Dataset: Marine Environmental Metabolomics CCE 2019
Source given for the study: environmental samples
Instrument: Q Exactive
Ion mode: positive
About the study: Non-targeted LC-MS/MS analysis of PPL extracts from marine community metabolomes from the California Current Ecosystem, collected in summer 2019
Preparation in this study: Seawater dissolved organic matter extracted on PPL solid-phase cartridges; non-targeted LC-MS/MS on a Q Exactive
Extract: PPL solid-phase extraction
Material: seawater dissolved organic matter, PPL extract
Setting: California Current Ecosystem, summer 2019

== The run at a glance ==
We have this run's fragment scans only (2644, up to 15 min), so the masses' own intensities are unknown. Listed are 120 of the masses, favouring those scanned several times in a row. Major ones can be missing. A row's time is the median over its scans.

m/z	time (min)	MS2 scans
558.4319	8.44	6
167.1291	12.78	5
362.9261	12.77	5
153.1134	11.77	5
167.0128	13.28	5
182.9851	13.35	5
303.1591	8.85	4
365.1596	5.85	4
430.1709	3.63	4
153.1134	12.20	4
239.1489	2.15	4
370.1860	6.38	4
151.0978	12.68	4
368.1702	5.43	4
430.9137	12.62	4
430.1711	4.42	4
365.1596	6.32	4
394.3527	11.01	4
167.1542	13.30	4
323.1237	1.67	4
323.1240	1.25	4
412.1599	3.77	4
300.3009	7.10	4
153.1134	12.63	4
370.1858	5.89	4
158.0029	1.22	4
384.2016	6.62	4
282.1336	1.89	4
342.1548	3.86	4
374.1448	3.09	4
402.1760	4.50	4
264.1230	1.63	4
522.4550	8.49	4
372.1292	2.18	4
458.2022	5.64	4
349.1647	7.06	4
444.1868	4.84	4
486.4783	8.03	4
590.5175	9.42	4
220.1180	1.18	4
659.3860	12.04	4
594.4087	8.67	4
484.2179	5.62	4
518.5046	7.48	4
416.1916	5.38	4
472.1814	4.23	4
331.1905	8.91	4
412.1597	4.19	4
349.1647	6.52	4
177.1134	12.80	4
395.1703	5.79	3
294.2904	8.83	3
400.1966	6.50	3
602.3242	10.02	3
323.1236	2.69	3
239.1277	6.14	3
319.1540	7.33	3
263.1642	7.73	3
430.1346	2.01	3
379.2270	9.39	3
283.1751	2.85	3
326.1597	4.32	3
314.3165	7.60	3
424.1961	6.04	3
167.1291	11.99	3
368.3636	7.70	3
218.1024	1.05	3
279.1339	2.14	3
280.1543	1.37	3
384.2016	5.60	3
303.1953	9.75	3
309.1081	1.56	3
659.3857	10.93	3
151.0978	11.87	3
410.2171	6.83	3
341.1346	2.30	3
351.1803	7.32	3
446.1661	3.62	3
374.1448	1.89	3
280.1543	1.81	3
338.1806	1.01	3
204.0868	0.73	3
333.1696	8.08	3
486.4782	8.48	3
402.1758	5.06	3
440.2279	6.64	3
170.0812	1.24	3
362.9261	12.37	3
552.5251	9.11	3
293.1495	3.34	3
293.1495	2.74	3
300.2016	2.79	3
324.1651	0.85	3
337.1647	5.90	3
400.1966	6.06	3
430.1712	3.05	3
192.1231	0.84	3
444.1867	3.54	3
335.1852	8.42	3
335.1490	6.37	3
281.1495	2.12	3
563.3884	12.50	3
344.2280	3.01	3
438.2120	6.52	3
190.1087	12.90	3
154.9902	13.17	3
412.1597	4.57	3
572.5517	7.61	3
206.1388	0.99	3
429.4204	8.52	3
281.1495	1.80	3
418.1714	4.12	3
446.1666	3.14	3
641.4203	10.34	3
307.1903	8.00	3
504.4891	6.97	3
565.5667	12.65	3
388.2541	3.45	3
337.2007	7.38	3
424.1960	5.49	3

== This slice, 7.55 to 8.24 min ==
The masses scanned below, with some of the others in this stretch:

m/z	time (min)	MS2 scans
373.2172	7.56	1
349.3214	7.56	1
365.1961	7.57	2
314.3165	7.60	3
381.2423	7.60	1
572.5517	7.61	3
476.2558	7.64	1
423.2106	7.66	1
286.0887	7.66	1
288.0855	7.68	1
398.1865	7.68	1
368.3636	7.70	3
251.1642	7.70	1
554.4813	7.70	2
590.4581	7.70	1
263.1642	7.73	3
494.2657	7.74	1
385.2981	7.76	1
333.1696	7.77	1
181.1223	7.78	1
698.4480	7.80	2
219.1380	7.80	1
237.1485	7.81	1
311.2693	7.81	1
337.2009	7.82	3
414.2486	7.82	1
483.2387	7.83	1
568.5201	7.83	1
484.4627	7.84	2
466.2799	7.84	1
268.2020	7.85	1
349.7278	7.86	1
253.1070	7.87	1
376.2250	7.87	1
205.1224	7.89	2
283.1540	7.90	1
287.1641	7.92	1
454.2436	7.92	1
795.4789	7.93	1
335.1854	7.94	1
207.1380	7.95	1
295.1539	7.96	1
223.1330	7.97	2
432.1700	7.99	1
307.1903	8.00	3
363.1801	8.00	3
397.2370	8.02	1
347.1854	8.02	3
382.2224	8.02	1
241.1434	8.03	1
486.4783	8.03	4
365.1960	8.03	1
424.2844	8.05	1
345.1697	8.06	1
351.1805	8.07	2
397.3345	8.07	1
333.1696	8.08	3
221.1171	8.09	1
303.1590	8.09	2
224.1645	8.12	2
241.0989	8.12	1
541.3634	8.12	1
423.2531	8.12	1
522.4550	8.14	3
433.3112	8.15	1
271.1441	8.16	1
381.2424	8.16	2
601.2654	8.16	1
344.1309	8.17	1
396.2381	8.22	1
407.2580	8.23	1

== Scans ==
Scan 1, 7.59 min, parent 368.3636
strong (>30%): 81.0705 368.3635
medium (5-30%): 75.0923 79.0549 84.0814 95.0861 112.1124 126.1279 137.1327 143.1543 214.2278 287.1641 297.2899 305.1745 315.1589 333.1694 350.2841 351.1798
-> Ion formula C22H46N3O+; adduct and structure open. This ion alone may not settle the call.
Annotated peaks:
  m/z 368.3635 C22H46N3O+ (precursor)
  m/z 214.2278 C12H28N3+ loss of C10H18O
  m/z 143.1543 C8H19N2+
  m/z 137.1327 C10H17+
  m/z 126.1279 C8H16N+
  m/z 112.1124 C7H14N+
  m/z 95.0861 C7H11+
  m/z 84.0814 C5H10N+
  m/z 81.0705 C6H9+
  m/z 79.0549 C6H7+
  m/z 75.0923 C3H11N2+

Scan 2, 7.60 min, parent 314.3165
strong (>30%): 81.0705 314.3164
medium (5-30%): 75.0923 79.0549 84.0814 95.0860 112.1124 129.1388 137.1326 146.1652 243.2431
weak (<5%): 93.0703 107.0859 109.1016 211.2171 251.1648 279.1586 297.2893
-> C18H40N3O+; most likely C18H39N3O as [M+H]+. No structure assigned.
Annotated peaks:
  m/z 314.3164 C18H40N3O+ (precursor)
  m/z 243.2431 C14H31N2O+ loss of C4H9N
  m/z 146.1652 C7H20N3+ loss of C11H20O
  m/z 137.1326 C10H17+
  m/z 129.1388 C7H17N2+ loss of C11H23NO
  m/z 112.1124 C7H14N+
  m/z 95.0860 C7H11+
  m/z 84.0814 C5H10N+
  m/z 81.0705 C6H9+
  m/z 79.0549 C6H7+
  m/z 75.0923 C3H11N2+

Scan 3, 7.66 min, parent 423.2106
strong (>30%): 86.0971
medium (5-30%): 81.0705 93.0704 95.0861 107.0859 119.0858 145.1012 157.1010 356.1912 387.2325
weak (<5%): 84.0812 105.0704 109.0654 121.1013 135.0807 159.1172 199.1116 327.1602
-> Small ions: 119.0858 C9H11+, 107.0859 C8H11+, 95.0861 C7H11+, 93.0704 C7H9+, 86.0971 C5H12N+, 81.0705 C6H9+. No confident formula. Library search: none.

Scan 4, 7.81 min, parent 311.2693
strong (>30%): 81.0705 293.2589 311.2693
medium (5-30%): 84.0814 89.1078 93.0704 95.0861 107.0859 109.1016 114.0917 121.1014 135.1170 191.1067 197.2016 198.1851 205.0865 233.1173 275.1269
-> Ion formula probably C18H35N2O2+.
Annotated peaks:
  m/z 311.2693 C18H35N2O2+ (precursor)
  m/z 293.2589 C18H33N2O+ loss of H2O
  m/z 198.1851 C12H24NO+ loss of C6H11NO
  m/z 197.2016 C12H25N2+ loss of C6H10O2
  m/z 135.1170 C10H15+ loss of C8H20N2O2
  m/z 114.0917 C6H12NO+ loss of C12H23NO
  m/z 109.1016 C8H13+
  m/z 107.0859 C8H11+
  m/z 95.0861 C7H11+
  m/z 93.0704 C7H9+
  m/z 89.1078 C4H13N2+
  m/z 84.0814 C5H10N+
  m/z 81.0705 C6H9+

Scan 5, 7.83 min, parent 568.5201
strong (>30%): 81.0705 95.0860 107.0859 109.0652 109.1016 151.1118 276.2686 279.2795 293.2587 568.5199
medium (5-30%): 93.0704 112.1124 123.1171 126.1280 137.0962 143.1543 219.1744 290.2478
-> Small ions: 151.1118 C10H15O+, 143.1543 C8H19N2+, 137.0962 C9H13O+, 126.1280 C8H16N+, 123.1171 C9H15+, 112.1124 C7H14N+, 109.1016 C8H13+, 109.0652 C7H9O+, 107.0859 C8H11+, 95.0860 C7H11+, 93.0704 C7H9+, 81.0705 C6H9+. No confident formula. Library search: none.

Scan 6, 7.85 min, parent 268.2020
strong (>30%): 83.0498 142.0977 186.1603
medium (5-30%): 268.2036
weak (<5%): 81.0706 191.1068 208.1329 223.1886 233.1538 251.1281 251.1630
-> Ion formula probably C14H26N3O2+.
Annotated peaks:
  m/z 268.2036 C14H26N3O2+ (precursor)
  m/z 186.1603 C9H20N3O+ loss of C5H6O
  m/z 142.0977 C6H12N3O+ loss of C8H14O
  m/z 83.0498 C5H7O+ loss of C9H19N3O

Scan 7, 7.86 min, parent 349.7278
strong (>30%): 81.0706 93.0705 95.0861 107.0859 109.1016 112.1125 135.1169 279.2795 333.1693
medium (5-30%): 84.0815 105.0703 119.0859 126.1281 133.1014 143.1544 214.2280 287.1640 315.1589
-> Small ions: 143.1544 C8H19N2+, 135.1169 C10H15+, 126.1281 C8H16N+, 119.0859 C9H11+, 112.1125 C7H14N+, 109.1016 C8H13+, 107.0859 C8H11+, 105.0703 C8H9+, 95.0861 C7H11+, 93.0705 C7H9+, 84.0815 C5H10N+, 81.0706 C6H9+. No confident formula. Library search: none.

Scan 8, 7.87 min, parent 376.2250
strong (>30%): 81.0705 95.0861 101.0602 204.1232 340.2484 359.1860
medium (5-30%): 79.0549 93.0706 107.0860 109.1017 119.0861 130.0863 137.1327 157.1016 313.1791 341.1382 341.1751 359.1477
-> Mass differences fit HCl to 340.2484. Small ions: 157.1016 C12H13+, 137.1327 C10H17+, 130.0863 C6H12NO2+, 119.0861 C9H11+, 109.1017 C8H13+, 107.0860 C8H11+, 101.0602 C5H9O2+, 95.0861 C7H11+, 93.0706 C7H9+, 81.0705 C6H9+, 79.0549 C6H7+. No confident formula. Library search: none.

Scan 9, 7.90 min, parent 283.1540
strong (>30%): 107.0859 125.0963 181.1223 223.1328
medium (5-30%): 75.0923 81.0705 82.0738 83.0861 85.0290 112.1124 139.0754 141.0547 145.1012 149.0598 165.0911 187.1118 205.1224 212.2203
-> C15H23O5+; most likely C15H22O5 as [M+H]+. No structure assigned.
Annotated peaks:
  m/z 223.1328 C13H19O3+ loss of C2H4O2
  m/z 205.1224 C13H17O2+ loss of C2H6O3
  m/z 187.1118 C13H15O+
  m/z 181.1223 C11H17O2+ loss of C4H6O3
  m/z 165.0911 C10H13O2+ loss of C5H10O3
  m/z 149.0598 C9H9O2+ loss of C6H14O3
  m/z 141.0547 C7H9O3+ loss of C8H14O2
  m/z 139.0754 C8H11O2+ loss of C7H12O3
  m/z 125.0963 C8H13O+ loss of C7H10O4
  m/z 107.0859 C8H11+ loss of C7H12O5
  m/z 85.0290 C4H5O2+ loss of C11H18O3
  m/z 83.0861 C6H11+
  m/z 81.0705 C6H9+

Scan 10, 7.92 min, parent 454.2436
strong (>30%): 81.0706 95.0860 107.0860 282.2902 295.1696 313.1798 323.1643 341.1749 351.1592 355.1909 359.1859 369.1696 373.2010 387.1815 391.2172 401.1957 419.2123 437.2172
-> Ion formula C23H36NO8+; adduct and structure open.
Annotated peaks:
  m/z 437.2172 C23H33O8+ loss of NH3
  m/z 387.1815 C22H27O6+
  m/z 373.2010 C22H29O5+
  m/z 359.1859 C21H27O5+
  m/z 355.1909 C22H27O4+
  m/z 351.1592 C22H23O4+
  m/z 341.1749 C21H25O4+
  m/z 323.1643 C21H23O3+
  m/z 295.1696 C20H23O2+
  m/z 107.0860 C8H11+
  m/z 95.0860 C7H11+
  m/z 81.0706 C6H9+

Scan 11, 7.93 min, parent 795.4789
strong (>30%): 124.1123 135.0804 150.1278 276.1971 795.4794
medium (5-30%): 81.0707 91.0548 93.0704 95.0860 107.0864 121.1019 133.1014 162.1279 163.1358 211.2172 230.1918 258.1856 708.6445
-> Small ions: 162.1279 C11H16N+, 150.1278 C10H16N+, 135.0804 C9H11O+, 124.1123 C8H14N+, 95.0860 C7H11+, 93.0704 C7H9+, 91.0548 C7H7+. No confident formula. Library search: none.

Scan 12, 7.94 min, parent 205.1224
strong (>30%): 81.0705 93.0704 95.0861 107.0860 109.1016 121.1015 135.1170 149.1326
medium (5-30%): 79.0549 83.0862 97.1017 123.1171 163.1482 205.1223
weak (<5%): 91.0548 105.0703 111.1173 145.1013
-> Ion formula C13H17O2+; adduct and structure open.
Annotated peaks:
  m/z 205.1223 C13H17O2+ (precursor)
  m/z 149.1326 C11H17+ loss of C2O2
  m/z 135.1170 C10H15+ loss of C3H2O2
  m/z 123.1171 C9H15+ loss of C4H2O2
  m/z 109.1016 C8H13+ loss of C5H4O2
  m/z 107.0860 C8H11+ loss of C5H6O2
  m/z 97.1017 C7H13+ loss of C6H4O2
  m/z 95.0861 C7H11+ loss of C6H6O2
  m/z 93.0704 C7H9+ loss of C6H8O2
  m/z 91.0548 C7H7+ loss of C6H10O2
  m/z 83.0862 C6H11+ loss of C7H6O2
  m/z 81.0705 C6H9+ loss of C7H8O2
  m/z 79.0549 C6H7+ loss of C7H10O2

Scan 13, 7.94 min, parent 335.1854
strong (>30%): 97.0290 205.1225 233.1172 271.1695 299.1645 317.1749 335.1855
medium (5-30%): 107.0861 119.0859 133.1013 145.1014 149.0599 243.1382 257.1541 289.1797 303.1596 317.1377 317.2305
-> Ion formula C19H27O5+; adduct and structure open.
Annotated peaks:
  m/z 335.1855 C19H27O5+ (precursor)
  m/z 317.1749 C19H25O4+ loss of H2O
  m/z 303.1596 C18H23O4+ loss of CH4O
  m/z 299.1645 C19H23O3+ loss of 2 H2O
  m/z 271.1695 C18H23O2+ loss of CH2O2 + H2O
  m/z 257.1541 C17H21O2+ loss of C2H6O3
  m/z 243.1382 C16H19O2+ loss of C3H8O3
  m/z 233.1172 C14H17O3+ loss of C5H10O2
  m/z 205.1225 C13H17O2+ loss of C6H10O3
  m/z 149.0599 C9H9O2+ loss of C10H18O3
  m/z 119.0859 C9H11+
  m/z 107.0861 C8H11+
  m/z 97.0290 C5H5O2+

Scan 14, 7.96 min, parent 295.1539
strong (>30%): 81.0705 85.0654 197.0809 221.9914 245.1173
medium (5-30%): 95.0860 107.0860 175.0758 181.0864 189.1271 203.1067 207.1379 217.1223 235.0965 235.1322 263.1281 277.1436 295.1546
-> Mass differences fit H2O to 277.1436, CH4O to 263.1281. Small ions: 107.0860 C8H11+, 95.0860 C7H11+, 85.0654 C5H9O+, 81.0705 C6H9+. No confident formula. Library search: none.

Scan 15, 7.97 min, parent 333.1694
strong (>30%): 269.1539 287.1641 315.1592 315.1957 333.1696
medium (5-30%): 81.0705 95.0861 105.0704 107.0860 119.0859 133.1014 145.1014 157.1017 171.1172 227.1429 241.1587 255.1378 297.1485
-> Ion formula C19H25O5+; adduct and structure open.
Annotated peaks:
  m/z 333.1696 C19H25O5+ (precursor)
  m/z 315.1592 C19H23O4+ loss of H2O
  m/z 297.1485 C19H21O3+ loss of 2 H2O
  m/z 269.1539 C18H21O2+ loss of CH2O2 + H2O
  m/z 255.1378 C17H19O2+ loss of C2H6O3
  m/z 241.1587 C17H21O+ loss of C2H4O4
  m/z 227.1429 C16H19O+ loss of C3H6O4
  m/z 171.1172 C13H15+ loss of C6H10O5
  m/z 157.1017 C12H13+ loss of C7H12O5
  m/z 119.0859 C9H11+
  m/z 107.0860 C8H11+
  m/z 105.0704 C8H9+
  m/z 95.0861 C7H11+
  m/z 81.0705 C6H9+

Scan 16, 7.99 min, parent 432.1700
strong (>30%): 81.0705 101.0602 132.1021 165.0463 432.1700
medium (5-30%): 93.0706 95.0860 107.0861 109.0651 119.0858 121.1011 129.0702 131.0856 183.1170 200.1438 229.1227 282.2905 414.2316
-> Small ions: 132.1021 C6H14NO2+, 131.0856 C10H11+, 129.0702 C10H9+, 119.0858 C9H11+, 109.0651 C7H9O+, 107.0861 C8H11+, 101.0602 C5H9O2+, 95.0860 C7H11+, 93.0706 C7H9+, 81.0705 C6H9+. No confident formula. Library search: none.

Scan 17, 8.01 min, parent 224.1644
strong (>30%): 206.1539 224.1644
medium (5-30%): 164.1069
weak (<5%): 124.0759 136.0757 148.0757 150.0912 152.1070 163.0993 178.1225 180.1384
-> C13H22NO2+; most likely C13H21NO2 as [M+H]+. No structure assigned.
Annotated peaks:
  m/z 224.1644 C13H22NO2+ (precursor)
  m/z 206.1539 C13H20NO+ loss of H2O
  m/z 178.1225 C11H16NO+ loss of C2H6O
  m/z 164.1069 C10H14NO+ loss of C3H8O
  m/z 152.1070 C9H14NO+ loss of C4H8O
  m/z 150.0912 C9H12NO+ loss of C4H10O

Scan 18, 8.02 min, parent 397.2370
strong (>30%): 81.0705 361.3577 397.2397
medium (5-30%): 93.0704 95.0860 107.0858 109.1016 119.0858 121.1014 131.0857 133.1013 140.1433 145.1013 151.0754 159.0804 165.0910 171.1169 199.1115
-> Ion formula probably C25H33O4+.
Annotated peaks:
  m/z 397.2397 C25H33O4+ (precursor)
  m/z 199.1115 C14H15O+ loss of C11H18O3
  m/z 171.1169 C13H15+
  m/z 165.0910 C10H13O2+
  m/z 159.0804 C11H11O+
  m/z 151.0754 C9H11O2+
  m/z 131.0857 C10H11+
  m/z 119.0858 C9H11+
  m/z 109.1016 C8H13+
  m/z 107.0858 C8H11+
  m/z 95.0860 C7H11+
  m/z 93.0704 C7H9+
  m/z 81.0705 C6H9+

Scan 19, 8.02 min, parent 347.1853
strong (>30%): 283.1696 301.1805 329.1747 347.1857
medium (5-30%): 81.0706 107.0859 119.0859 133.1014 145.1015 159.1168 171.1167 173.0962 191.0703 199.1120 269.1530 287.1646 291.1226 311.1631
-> Ion formula C20H27O5+; adduct and structure open.
Annotated peaks:
  m/z 347.1857 C20H27O5+ (precursor)
  m/z 301.1805 C19H25O3+ loss of CH2O2
  m/z 287.1646 C18H23O3+ loss of C2H4O2
  m/z 283.1696 C19H23O2+ loss of CH2O2 + H2O
  m/z 199.1120 C14H15O+ loss of C6H12O4
  m/z 191.0703 C11H11O3+ loss of C9H16O2
  m/z 173.0962 C12H13O+ loss of C8H14O4
  m/z 171.1167 C13H15+ loss of C7H12O5
  m/z 159.1168 C12H15+ loss of C8H12O5
  m/z 119.0859 C9H11+
  m/z 107.0859 C8H11+
  m/z 81.0706 C6H9+

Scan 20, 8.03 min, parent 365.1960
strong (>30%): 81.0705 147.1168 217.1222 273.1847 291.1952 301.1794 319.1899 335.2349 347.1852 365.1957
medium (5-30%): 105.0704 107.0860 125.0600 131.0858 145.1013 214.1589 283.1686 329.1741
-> C20H29O6+; most likely C20H28O6 as [M+H]+. No structure assigned.
Annotated peaks:
  m/z 365.1957 C20H29O6+ (precursor)
  m/z 217.1222 C14H17O2+ loss of C6H12O4
  m/z 147.1168 C11H15+
  m/z 131.0858 C10H11+
  m/z 125.0600 C7H9O2+
  m/z 107.0860 C8H11+
  m/z 105.0704 C8H9+
  m/z 81.0705 C6H9+

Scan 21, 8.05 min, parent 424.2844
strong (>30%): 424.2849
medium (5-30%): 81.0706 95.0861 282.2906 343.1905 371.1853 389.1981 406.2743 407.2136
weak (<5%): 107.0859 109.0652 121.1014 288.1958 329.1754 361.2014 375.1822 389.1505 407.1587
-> Mass differences fit H2O to 406.2743. Small ions: 109.0652 C7H9O+, 107.0859 C8H11+, 95.0861 C7H11+, 81.0706 C6H9+. No confident formula. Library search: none.

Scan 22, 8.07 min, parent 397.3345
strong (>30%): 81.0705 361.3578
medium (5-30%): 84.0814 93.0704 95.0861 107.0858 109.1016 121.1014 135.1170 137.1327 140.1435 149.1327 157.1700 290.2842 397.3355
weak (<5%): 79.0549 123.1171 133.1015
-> Small ions: 157.1700 C9H21N2+, 149.1327 C11H17+, 140.1435 C9H18N+, 137.1327 C10H17+, 135.1170 C10H15+, 109.1016 C8H13+, 107.0858 C8H11+, 95.0861 C7H11+, 93.0704 C7H9+, 84.0814 C5H10N+, 81.0705 C6H9+. No confident formula. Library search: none.

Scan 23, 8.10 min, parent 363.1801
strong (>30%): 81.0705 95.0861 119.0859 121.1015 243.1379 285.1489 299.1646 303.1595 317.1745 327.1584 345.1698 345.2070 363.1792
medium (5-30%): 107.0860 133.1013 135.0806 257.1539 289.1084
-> Mass differences fit H2O to 345.1698, CH2O2 to 317.1745, C2H4O2 to 303.1595, CH2O2 + H2O to 299.1646. Small ions: 135.0806 C9H11O+, 119.0859 C9H11+, 107.0860 C8H11+, 95.0861 C7H11+, 81.0705 C6H9+. No confident formula. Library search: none.

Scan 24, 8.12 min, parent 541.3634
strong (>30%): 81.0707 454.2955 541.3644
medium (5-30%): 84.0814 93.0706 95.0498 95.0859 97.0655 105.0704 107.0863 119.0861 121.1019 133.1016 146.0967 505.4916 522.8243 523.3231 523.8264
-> Ion formula probably C32H49N2O5+.
Annotated peaks:
  m/z 541.3644 C32H49N2O5+ (precursor)
  m/z 454.2955 C28H40NO4+ loss of C4H9NO
  m/z 146.0967 C10H12N+
  m/z 119.0861 C9H11+
  m/z 107.0863 C8H11+
  m/z 105.0704 C8H9+
  m/z 97.0655 C6H9O+
  m/z 95.0859 C7H11+
  m/z 95.0498 C6H7O+
  m/z 93.0706 C7H9+
  m/z 84.0814 C5H10N+
  m/z 81.0707 C6H9+

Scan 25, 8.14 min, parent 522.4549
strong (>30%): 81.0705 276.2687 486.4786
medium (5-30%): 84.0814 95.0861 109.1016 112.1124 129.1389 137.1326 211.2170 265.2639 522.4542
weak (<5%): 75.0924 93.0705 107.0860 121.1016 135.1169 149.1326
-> Small ions: 137.1326 C10H17+, 129.1389 C7H17N2+, 112.1124 C7H14N+, 109.1016 C8H13+, 95.0861 C7H11+, 84.0814 C5H10N+, 81.0705 C6H9+. No confident formula. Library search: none.

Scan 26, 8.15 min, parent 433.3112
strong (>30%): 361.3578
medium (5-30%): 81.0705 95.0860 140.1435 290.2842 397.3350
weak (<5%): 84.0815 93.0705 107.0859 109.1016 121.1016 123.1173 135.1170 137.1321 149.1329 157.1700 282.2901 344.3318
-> Mass differences fit HCl to 397.3350. Small ions: 140.1435 C9H18N+, 95.0860 C7H11+, 81.0705 C6H9+. No confident formula. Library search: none.

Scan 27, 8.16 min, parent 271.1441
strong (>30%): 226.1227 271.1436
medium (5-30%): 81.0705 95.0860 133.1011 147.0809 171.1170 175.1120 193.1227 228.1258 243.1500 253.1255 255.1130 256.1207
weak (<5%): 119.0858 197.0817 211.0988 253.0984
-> C16H19N2O2+; most likely C16H18N2O2 as [M+H]+. No structure assigned.
Annotated peaks:
  m/z 271.1436 C16H19N2O2+ (precursor)
  m/z 256.1207 C15H16N2O2+•
  m/z 255.1130 C15H15N2O2+ loss of CH4
  m/z 243.1500 C15H19N2O+ loss of CO
  m/z 228.1258 C14H16N2O+•
  m/z 226.1227 C15H16NO+ loss of CH3NO
  m/z 193.1227 C12H17O2+ loss of C4H2N2
  m/z 175.1120 C12H15O+ loss of C4H4N2O
  m/z 171.1170 C13H15+ loss of C3H4N2O2
  m/z 147.0809 C10H11O+ loss of C6H8N2O
  m/z 119.0858 C9H11+ loss of C7H8N2O2
  m/z 95.0860 C7H11+ loss of C9H8N2O2
  m/z 81.0705 C6H9+ loss of C10H10N2O2

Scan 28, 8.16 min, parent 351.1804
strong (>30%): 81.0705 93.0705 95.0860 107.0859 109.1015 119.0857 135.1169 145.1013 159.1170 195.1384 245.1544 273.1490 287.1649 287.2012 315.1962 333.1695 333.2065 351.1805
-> C19H27O6+; most likely C19H26O6 as [M+H]+. No structure assigned.
Annotated peaks:
  m/z 351.1805 C19H27O6+ (precursor)
  m/z 287.1649 C18H23O3+ loss of CH2O2 + H2O
  m/z 273.1490 C17H21O3+ loss of C2H6O3
  m/z 245.1544 C16H21O2+ loss of C3H6O4
  m/z 195.1384 C12H19O2+ loss of C7H8O4
  m/z 159.1170 C12H15+ loss of C7H12O6
  m/z 135.1169 C10H15+
  m/z 119.0857 C9H11+
  m/z 109.1015 C8H13+
  m/z 107.0859 C8H11+
  m/z 95.0860 C7H11+
  m/z 93.0705 C7H9+
  m/z 81.0705 C6H9+

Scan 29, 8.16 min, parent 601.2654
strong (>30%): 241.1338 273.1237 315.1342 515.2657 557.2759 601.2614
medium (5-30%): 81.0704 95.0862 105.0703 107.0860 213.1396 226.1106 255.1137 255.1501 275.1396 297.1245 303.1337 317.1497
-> C33H37N4O7+; most likely C33H36N4O7 as [M+H]+. No structure assigned. Class: Tetrapyrroles and derivatives.
Annotated peaks:
  m/z 601.2614 C33H37N4O7+ (precursor)
  m/z 557.2759 C32H37N4O5+ loss of CO2
  m/z 515.2657 C30H35N4O4+ loss of C3H2O3
  m/z 317.1497 C17H21N2O4+
  m/z 315.1342 C17H19N2O4+
  m/z 297.1245 C17H17N2O3+
  m/z 275.1396 C15H19N2O3+
  m/z 273.1237 C15H17N2O3+
  m/z 255.1501 C16H19N2O+
  m/z 255.1137 C15H15N2O2+
  m/z 241.1338 C15H17N2O+
  m/z 213.1396 C14H17N2+
  m/z 107.0860 C8H11+
  m/z 105.0703 C8H9+
  m/z 95.0862 C7H11+
  m/z 81.0704 C6H9+

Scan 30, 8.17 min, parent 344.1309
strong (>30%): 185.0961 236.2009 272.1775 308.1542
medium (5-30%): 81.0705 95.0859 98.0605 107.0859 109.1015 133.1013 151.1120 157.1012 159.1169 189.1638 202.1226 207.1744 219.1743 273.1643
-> Mass differences fit HCl to 308.1542. Small ions: 159.1169 C12H15+, 151.1120 C10H15O+, 109.1015 C8H13+, 107.0859 C8H11+, 98.0605 C5H8NO+, 95.0859 C7H11+, 81.0705 C6H9+. No confident formula. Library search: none.

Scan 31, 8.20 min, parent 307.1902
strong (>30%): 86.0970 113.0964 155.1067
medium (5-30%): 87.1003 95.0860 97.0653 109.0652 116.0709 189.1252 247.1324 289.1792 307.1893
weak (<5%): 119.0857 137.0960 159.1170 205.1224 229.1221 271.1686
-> Small ions: 116.0709 C5H10NO2+, 113.0964 C7H13O+, 109.0652 C7H9O+, 97.0653 C6H9O+, 95.0860 C7H11+, 86.0970 C5H12N+. No confident formula. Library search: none.

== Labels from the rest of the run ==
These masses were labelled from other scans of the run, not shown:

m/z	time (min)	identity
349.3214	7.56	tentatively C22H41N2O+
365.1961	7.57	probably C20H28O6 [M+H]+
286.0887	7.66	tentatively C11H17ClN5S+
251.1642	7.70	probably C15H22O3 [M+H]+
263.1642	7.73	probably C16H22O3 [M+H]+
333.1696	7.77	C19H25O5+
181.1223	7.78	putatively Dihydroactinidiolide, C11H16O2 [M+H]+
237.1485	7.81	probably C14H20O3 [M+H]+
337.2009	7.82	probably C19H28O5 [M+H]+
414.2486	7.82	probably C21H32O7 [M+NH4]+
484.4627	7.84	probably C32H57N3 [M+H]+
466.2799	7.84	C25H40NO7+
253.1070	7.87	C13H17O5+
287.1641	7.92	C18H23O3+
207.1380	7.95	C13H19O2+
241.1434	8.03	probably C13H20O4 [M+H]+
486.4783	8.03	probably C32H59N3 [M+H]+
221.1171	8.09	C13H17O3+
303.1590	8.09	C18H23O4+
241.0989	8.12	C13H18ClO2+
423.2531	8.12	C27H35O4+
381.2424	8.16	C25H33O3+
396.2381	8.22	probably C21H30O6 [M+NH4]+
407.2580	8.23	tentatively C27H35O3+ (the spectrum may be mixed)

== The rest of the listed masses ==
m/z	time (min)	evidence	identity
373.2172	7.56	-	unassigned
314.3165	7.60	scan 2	probably C18H39N3O [M+H]+
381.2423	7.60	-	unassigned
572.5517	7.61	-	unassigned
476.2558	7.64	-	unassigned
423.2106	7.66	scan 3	unassigned
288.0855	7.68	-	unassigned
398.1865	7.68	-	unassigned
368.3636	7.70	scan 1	probably C22H46N3O+
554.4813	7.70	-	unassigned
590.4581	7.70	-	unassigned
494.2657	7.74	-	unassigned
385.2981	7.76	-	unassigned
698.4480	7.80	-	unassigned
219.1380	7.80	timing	probably [M+H-H2O]+ of the molecule that gives 237.1485 (C14H20O3)
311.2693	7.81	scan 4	tentatively C18H35N2O2+
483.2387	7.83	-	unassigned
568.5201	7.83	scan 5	unassigned
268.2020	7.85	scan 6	tentatively C14H26N3O2+
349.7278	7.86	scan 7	unassigned
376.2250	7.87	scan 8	unassigned
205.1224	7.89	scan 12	C13H17O2+
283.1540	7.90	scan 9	probably C15H22O5 [M+H]+
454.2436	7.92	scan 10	C23H36NO8+
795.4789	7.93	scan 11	unassigned
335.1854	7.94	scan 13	C19H27O5+
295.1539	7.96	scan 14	unassigned
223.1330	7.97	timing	probably [M+H-H2O]+ of the molecule that gives 241.1434 (C13H20O4)
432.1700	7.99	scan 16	unassigned
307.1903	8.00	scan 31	unassigned
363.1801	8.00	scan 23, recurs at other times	unassigned (perhaps background, or a peak's tail)
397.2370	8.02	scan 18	tentatively C25H33O4+
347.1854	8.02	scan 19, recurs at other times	C20H27O5+ (perhaps background, or a peak's tail)
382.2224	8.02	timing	probably [M+NH4]+ of the molecule that gives 365.1960 (C20H28O6)
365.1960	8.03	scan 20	probably C20H28O6 [M+H]+
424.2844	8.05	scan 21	unassigned
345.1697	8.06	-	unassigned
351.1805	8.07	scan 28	probably C19H26O6 [M+H]+
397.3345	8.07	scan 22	unassigned
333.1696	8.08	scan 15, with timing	probably [M+H-H2O]+ of the molecule that gives 351.1805 (C19H26O6)
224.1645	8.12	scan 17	probably C13H21NO2 [M+H]+
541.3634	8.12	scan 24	tentatively C32H49N2O5+
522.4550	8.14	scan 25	unassigned
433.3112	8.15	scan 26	unassigned
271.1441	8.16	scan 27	probably C16H18N2O2 [M+H]+
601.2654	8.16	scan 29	probably C33H36N4O7 [M+H]+
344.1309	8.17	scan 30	unassigned

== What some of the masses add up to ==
- At 7.81 min, 2 masses probably come from one molecule, C14H20O3: 237.1485 [M+H]+ and 219.1380 [M+H-H2O]+.
- At 8.03 min, 2 masses probably come from one molecule, C13H20O4: 241.1434 [M+H]+ and 223.1330 [M+H-H2O]+.
- At 8.03 min, 2 masses probably come from one molecule, C20H28O6: 365.1960 [M+H]+ and 382.2224 [M+NH4]+.
- At 8.07 min, 2 masses probably come from one molecule, C19H26O6: 351.1805 [M+H]+ and 333.1696 [M+H-H2O]+.